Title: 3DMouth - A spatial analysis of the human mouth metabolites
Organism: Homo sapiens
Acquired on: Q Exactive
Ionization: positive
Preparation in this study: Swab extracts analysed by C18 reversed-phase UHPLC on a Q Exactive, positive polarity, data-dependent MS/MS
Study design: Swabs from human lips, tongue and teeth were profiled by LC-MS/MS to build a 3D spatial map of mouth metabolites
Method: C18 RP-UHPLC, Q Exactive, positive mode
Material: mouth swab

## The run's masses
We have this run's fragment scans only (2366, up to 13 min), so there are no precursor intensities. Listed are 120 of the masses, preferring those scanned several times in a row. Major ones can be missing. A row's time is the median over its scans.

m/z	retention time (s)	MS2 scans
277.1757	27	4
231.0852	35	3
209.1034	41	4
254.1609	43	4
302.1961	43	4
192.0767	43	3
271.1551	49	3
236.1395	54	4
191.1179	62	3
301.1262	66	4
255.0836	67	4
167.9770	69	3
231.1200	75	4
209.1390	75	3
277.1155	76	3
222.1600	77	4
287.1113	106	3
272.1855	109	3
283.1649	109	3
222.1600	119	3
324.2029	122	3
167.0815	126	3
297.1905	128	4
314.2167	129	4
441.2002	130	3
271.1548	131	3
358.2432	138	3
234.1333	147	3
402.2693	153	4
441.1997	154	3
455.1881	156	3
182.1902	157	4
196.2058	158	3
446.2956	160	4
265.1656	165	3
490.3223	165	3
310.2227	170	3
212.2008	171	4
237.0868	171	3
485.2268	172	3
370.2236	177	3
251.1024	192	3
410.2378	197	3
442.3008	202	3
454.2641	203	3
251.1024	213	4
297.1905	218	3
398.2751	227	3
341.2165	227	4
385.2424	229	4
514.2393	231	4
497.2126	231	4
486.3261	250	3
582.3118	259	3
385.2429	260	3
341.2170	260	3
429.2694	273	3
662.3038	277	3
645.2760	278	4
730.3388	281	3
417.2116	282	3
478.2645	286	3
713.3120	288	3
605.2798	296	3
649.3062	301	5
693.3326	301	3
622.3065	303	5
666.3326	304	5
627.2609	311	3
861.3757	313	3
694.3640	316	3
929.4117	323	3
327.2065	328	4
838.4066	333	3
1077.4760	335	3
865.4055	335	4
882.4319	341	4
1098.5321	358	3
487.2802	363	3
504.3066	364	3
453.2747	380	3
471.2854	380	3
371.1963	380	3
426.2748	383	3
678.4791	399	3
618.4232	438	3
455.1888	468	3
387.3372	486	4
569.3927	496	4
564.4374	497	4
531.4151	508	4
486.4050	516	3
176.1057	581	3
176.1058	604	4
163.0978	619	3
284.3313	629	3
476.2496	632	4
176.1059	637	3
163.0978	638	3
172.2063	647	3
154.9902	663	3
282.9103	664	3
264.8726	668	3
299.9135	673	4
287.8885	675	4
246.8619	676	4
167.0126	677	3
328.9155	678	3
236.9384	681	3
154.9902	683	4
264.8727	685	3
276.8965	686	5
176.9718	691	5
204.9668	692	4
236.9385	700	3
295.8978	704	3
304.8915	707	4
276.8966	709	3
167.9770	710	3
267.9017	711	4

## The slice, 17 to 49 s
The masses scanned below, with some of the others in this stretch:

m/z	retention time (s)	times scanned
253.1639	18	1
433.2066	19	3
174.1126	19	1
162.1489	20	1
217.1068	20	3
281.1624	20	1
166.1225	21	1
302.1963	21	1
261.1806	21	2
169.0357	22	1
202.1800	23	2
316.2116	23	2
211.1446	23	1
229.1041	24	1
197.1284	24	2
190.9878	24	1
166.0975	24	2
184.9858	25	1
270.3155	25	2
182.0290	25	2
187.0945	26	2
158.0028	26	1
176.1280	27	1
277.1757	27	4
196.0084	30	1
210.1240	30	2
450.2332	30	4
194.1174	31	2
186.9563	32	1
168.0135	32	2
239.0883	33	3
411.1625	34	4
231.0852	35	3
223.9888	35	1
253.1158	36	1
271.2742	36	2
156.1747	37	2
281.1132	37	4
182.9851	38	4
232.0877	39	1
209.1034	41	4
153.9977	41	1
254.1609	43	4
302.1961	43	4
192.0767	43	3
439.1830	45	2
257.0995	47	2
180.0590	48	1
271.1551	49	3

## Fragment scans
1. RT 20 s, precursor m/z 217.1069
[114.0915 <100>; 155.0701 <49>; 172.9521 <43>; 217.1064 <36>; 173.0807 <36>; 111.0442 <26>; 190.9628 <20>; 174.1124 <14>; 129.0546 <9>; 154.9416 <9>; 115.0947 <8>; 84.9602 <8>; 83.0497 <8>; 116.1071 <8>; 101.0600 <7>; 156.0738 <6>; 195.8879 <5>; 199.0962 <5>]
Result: Best ion formula, uncertain: C10H17O5+.

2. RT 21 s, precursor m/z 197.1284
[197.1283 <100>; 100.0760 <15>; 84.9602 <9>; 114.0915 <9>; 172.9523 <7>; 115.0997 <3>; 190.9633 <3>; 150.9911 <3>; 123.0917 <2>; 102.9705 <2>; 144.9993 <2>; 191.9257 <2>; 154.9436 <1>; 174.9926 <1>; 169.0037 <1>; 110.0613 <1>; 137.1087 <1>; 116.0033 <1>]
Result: Best ion formula, uncertain: C10H17N2O2+. A better scan would help confirm this.

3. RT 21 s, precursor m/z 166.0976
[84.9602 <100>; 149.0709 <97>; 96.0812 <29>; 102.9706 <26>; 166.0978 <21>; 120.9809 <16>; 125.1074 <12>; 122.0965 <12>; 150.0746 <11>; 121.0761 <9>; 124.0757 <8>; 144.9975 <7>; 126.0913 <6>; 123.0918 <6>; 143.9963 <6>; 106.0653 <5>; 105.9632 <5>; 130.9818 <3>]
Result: Likely formula C8H11N3O ([M+H]+, ion C8H12N3O+).

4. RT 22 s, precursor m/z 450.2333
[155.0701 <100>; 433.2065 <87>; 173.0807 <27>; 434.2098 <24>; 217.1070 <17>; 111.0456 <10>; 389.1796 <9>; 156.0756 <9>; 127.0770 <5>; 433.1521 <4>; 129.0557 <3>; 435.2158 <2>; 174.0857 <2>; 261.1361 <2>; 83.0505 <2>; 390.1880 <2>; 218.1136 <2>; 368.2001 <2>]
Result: [M+NH4]+ of C20H32O10, probably 1,4,7,14,17,20-hexaoxacyclohexacosane-8,13,21,26-tetrone, O=C1CCCCC(=O)OCCOCCOC(=O)CCCCC(=O)OCCOCCO1. Likely class: Carboxylic acids and derivatives.
Ranked candidates for C20H32O10 [M+NH4]+:
1,4,7,14,17,20-hexaoxacyclohexacosane-8,13,21,26-tetrone, O=C1CCCCC(=O)OCCOCCOC(=O)CCCCC(=O)OCCOCCO1 0.74
something else 0.26

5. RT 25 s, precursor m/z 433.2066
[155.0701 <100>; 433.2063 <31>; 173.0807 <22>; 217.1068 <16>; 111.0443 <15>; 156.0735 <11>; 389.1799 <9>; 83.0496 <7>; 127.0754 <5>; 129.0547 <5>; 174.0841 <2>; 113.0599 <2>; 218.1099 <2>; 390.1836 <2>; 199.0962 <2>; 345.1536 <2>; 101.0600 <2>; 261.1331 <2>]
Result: [M+H]+ of C20H32O10; best candidate, uncertain: 1,4,7,14,17,20-hexaoxacyclohexacosane-8,13,21,26-tetrone, O=C1CCCCC(=O)OCCOCCOC(=O)CCCCC(=O)OCCOCCO1.
Ranked candidates for C20H32O10 [M+H]+:
1,4,7,14,17,20-hexaoxacyclohexacosane-8,13,21,26-tetrone, O=C1CCCCC(=O)OCCOCCOC(=O)CCCCC(=O)OCCOCCO1 0.67
something else 0.33

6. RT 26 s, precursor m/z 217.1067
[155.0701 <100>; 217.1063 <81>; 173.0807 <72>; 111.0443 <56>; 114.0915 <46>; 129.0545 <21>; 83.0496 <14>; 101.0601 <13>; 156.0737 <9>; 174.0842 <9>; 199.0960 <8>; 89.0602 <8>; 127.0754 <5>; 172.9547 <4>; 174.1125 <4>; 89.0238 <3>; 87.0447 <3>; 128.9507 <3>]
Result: Best ion formula, uncertain: C10H17O5+. Likely class: Carboxylic acids and derivatives.

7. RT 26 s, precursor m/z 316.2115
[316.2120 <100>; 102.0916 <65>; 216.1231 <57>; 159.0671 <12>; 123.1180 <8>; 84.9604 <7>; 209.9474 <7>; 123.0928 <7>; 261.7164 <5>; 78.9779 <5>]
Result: [M+H]+ of C16H29NO5; best candidate, uncertain: COC(=O)CCC(=O)OCCN1C(C)(C)CC(O)CC1(C)C.
Ranked candidates for C16H29NO5 [M+H]+:
COC(=O)CCC(=O)OCCN1C(C)(C)CC(O)CC1(C)C 0.63
something else 0.37

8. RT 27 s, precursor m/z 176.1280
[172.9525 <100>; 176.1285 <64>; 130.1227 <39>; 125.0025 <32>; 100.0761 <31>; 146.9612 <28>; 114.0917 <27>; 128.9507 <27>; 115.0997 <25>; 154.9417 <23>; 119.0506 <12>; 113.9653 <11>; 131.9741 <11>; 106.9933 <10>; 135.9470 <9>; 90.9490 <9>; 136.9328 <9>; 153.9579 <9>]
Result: Likely formula C8H17NO3 ([M+H]+, ion C8H18NO3+). Much of the strong signal is not assigned to this ion.

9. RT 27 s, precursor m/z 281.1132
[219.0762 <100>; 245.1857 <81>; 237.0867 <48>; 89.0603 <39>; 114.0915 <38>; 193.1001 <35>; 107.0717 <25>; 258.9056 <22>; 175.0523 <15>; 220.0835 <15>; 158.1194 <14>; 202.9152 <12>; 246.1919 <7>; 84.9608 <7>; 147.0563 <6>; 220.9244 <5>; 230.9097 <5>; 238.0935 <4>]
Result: Best ion formula, uncertain: C13H17N2O5+. A better scan would help confirm this.
Ranked candidates for C13H18N2O6 [M+H-H2O]+:
Cc1ccc(NC(=O)OCCO)cc1NC(=O)OCCO 0.16
something else 0.84

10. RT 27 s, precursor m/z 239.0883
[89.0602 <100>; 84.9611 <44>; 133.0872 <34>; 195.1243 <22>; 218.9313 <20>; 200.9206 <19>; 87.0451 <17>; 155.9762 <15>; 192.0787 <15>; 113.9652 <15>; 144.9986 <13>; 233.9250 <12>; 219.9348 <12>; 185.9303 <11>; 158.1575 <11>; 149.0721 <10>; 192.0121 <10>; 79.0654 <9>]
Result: Best ion formula, uncertain: C10H16NaO5+. Another ion of the same compound would help confirm this.

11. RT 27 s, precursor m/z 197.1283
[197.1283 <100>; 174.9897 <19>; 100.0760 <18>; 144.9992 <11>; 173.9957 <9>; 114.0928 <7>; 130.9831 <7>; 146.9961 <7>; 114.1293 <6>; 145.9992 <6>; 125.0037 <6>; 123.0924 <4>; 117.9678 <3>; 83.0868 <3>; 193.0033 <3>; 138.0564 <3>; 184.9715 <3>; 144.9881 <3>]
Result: Best ion formula, uncertain: C10H17N2O2+.

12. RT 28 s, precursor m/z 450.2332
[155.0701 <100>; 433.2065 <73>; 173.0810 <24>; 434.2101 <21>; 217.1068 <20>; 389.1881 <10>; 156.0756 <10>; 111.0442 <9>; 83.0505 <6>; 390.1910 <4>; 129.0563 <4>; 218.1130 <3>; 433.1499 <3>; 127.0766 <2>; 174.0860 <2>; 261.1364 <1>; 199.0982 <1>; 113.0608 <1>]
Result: [M+NH4]+ of C20H32O10, probably 1,4,7,14,17,20-hexaoxacyclohexacosane-8,13,21,26-tetrone, O=C1CCCCC(=O)OCCOCCOC(=O)CCCCC(=O)OCCOCCO1.
Ranked candidates for C20H32O10 [M+NH4]+:
1,4,7,14,17,20-hexaoxacyclohexacosane-8,13,21,26-tetrone, O=C1CCCCC(=O)OCCOCCOC(=O)CCCCC(=O)OCCOCCO1 0.73
something else 0.27

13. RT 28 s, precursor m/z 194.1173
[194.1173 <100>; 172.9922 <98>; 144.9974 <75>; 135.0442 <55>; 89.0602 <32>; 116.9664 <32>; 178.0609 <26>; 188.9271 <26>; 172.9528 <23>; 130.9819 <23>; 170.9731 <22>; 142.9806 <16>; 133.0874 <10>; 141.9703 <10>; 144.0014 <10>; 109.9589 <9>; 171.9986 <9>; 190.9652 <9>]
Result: Best ion formula, uncertain: C11H16NO2+. Much of the strong signal is not assigned to this ion.

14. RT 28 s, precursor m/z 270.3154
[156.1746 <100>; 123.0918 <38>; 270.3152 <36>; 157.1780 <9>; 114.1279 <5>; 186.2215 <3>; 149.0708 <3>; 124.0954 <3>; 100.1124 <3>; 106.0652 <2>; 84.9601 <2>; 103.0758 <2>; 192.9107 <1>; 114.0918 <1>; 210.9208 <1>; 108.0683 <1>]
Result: Best ion formula, uncertain: C18H40N+.
Ranked candidates for C18H40N [M]+:
dihexyl(dipropyl)azanium, CCCCCC[N+](CCC)(CCC)CCCCCC 0.27
something else 0.73

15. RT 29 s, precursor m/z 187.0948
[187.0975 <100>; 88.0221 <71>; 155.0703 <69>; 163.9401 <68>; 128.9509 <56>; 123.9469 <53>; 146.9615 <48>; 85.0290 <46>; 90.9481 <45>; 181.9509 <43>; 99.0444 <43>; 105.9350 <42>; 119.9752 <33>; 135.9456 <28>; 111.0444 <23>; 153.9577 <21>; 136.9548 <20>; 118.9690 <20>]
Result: Reads as inorganic or metal-containing ion. A better scan would help confirm this.

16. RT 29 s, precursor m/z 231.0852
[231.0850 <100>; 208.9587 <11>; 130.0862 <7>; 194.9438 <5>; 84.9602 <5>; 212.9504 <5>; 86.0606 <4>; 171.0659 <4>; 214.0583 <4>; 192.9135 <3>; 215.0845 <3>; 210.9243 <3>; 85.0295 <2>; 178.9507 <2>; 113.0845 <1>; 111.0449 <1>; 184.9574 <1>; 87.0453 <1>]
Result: Best ion formula, uncertain: C9H12N4NaO2+. Another ion of the same compound would help confirm this.

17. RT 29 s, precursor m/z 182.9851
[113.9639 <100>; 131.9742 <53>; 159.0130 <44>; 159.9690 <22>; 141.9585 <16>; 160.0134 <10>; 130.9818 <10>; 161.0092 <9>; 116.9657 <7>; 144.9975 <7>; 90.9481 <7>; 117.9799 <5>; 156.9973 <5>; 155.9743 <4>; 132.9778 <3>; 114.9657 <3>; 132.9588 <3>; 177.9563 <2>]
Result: Reads as inorganic or metal-containing ion.

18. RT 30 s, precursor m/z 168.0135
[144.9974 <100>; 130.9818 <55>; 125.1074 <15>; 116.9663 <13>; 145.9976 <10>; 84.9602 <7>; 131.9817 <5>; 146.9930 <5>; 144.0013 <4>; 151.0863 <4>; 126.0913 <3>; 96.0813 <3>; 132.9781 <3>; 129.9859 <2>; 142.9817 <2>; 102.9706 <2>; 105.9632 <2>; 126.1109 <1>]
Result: Reads as inorganic or metal-containing ion. A better scan would help confirm this.

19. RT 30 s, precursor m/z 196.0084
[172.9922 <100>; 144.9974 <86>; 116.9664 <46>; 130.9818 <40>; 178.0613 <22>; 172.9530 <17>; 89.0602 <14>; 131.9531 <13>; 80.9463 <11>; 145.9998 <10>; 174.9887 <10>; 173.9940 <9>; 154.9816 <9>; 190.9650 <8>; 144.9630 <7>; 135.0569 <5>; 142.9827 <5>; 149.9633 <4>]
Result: Reads as inorganic or metal-containing ion. A better scan would help confirm this.

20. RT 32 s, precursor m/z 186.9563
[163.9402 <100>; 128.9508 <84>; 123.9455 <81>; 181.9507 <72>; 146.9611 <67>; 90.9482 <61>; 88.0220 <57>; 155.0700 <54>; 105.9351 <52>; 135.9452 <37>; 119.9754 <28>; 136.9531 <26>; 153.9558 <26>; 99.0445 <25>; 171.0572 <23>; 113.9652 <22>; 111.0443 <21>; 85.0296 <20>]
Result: Reads as inorganic or metal-containing ion.

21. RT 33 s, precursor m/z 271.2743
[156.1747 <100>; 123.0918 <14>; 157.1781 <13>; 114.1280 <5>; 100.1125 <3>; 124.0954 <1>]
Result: Likely formula C16H34N2O ([M+H]+, ion C16H35N2O+). Likely class: Carboxylic acids and derivatives.

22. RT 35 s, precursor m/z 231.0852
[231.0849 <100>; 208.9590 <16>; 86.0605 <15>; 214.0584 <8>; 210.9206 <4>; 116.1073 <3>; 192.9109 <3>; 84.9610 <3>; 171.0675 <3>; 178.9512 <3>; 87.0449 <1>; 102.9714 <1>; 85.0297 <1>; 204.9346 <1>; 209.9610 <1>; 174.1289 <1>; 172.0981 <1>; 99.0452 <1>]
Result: Best ion formula, uncertain: C9H12N4NaO2+. A better scan would help confirm this.

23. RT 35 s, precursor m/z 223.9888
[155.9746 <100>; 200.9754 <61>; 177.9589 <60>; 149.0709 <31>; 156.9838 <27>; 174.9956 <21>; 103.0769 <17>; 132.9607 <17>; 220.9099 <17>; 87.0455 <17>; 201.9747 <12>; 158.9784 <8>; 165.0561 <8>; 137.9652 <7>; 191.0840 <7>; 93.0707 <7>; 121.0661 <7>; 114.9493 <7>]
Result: Reads as inorganic or metal-containing ion.

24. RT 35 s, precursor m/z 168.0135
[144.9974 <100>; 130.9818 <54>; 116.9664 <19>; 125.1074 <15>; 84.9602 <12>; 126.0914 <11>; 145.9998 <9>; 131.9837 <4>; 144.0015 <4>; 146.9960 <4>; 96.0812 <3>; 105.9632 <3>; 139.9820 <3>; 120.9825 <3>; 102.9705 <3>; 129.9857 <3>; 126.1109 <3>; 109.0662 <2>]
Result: Reads as inorganic or metal-containing ion. A better scan would help confirm this.

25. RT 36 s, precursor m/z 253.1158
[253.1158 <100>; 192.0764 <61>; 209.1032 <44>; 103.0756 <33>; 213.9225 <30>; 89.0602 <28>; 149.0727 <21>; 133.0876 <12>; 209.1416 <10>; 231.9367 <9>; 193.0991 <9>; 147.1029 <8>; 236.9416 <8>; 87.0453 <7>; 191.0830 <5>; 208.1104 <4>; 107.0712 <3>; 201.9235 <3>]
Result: Best ion formula, uncertain: C12H17N2O4+. This spectrum alone may not be enough to confirm it.
Ranked candidates for C12H16N2O4 [M+H]+:
COC(=O)Nc1cc(C)c(NC(=O)OC)cc1C (in silico) 0.08
methyl 3-[5-(3-methoxy-3-oxopropyl)pyrazin-2-yl]propanoate, COC(=O)CCc1cnc(CCC(=O)OC)cn1 0.05
something else 0.87

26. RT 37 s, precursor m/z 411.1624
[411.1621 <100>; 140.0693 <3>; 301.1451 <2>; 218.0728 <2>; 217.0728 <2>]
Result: Composition C18H28NaO9+; not identified further. Another ion of the same compound would help confirm this.

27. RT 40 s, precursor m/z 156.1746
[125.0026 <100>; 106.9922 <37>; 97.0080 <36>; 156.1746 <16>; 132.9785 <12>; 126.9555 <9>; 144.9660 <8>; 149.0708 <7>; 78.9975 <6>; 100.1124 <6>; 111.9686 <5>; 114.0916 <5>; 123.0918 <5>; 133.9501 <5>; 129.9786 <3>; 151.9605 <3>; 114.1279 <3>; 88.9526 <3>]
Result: Composition C10H22N+; not identified further. Much of the strong signal is not assigned to this ion.

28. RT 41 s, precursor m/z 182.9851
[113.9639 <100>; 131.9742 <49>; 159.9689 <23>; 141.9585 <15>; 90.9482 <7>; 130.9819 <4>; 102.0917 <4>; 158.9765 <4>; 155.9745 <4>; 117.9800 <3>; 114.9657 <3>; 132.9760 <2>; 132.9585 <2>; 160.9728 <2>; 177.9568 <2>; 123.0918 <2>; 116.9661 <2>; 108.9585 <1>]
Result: Reads as inorganic or metal-containing ion.

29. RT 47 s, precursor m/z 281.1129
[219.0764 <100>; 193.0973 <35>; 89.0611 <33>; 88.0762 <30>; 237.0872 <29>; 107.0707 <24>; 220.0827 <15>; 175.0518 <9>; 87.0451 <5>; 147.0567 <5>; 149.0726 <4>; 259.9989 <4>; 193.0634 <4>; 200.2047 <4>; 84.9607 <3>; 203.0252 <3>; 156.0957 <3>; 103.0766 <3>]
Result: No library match. Candidate ion formulas, none certain: C13H17N2O5+, score 0.56. If right, neutral C13H16N2O5, [M+H]+. Small ions: 89.0611 C4H9O2+, 88.0762 C4H10NO+, 87.0451 C4H7O2+.

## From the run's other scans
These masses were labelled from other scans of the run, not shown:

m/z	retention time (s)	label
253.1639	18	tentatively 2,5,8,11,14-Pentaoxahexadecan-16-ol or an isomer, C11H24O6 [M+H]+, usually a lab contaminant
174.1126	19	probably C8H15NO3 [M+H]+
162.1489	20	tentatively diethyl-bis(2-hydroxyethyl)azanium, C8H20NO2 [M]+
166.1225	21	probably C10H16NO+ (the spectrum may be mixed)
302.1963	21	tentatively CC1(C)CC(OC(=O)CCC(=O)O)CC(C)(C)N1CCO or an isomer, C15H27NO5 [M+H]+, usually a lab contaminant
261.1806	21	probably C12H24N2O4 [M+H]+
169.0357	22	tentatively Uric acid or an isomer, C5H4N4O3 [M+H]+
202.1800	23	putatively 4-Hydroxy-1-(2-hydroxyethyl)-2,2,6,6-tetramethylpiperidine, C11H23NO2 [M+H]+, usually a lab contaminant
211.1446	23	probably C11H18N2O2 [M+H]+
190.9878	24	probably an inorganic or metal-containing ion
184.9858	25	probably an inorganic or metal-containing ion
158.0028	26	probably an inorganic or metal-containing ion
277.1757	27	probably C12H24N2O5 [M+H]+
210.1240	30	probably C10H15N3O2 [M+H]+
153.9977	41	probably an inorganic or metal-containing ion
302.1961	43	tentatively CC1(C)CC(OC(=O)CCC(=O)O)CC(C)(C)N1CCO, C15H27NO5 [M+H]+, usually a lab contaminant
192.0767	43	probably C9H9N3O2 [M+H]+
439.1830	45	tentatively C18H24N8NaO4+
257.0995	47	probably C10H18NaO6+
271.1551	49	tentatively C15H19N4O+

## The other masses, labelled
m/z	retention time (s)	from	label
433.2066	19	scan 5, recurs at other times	tentatively 1,4,7,14,17,20-hexaoxacyclohexacosane-8,13,21,26-tetrone, C20H32O10 [M+H]+, usually a lab contaminant (perhaps background, or a peak's tail)
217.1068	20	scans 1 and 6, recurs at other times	tentatively C10H17O5+ (perhaps background, or a peak's tail)
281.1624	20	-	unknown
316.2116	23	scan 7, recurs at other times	tentatively COC(=O)CCC(=O)OCCN1C(C)(C)CC(O)CC1(C)C, C16H29NO5 [M+H]+, usually a lab contaminant (perhaps background, or a peak's tail)
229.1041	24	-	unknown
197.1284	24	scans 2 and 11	tentatively C10H17N2O2+
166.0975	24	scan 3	probably C8H11N3O [M+H]+
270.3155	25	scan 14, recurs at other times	tentatively C18H40N+ (perhaps background, or a peak's tail)
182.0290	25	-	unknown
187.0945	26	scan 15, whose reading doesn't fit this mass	unknown
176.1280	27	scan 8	probably C8H17NO3 [M+H]+ (the spectrum may be mixed)
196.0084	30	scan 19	probably an inorganic or metal-containing ion
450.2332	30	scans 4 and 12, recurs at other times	likely 1,4,7,14,17,20-hexaoxacyclohexacosane-8,13,21,26-tetrone, C20H32O10 [M+NH4]+, usually a lab contaminant (perhaps background, or a peak's tail)
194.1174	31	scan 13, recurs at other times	tentatively C11H16NO2+ (the spectrum may be mixed) (perhaps background, or a peak's tail)
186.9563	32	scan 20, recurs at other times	probably an inorganic or metal-containing ion (perhaps background, or a peak's tail)
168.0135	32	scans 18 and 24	probably an inorganic or metal-containing ion
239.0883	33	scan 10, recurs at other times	tentatively C10H16NaO5+ (perhaps background, or a peak's tail)
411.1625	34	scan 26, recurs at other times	probably C18H28NaO9+ (perhaps background, or a peak's tail)
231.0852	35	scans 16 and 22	tentatively C9H12N4NaO2+
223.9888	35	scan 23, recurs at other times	probably an inorganic or metal-containing ion (perhaps background, or a peak's tail)
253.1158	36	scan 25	tentatively C12H17N2O4+
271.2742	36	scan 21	probably C16H34N2O [M+H]+
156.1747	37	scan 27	probably C10H22N+ (the spectrum may be mixed)
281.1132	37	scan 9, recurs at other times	tentatively C13H17N2O5+ (perhaps background, or a peak's tail)
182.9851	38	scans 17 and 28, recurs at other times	probably an inorganic or metal-containing ion (perhaps background, or a peak's tail)
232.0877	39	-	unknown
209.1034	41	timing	probably [M+NH4]+ of the molecule that gives 192.0767 (C9H9N3O2)
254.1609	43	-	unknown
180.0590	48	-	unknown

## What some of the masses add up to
- At 43 s, 2 masses probably come from one molecule, C9H9N3O2: 192.0767 [M+H]+ and 209.1034 [M+NH4]+.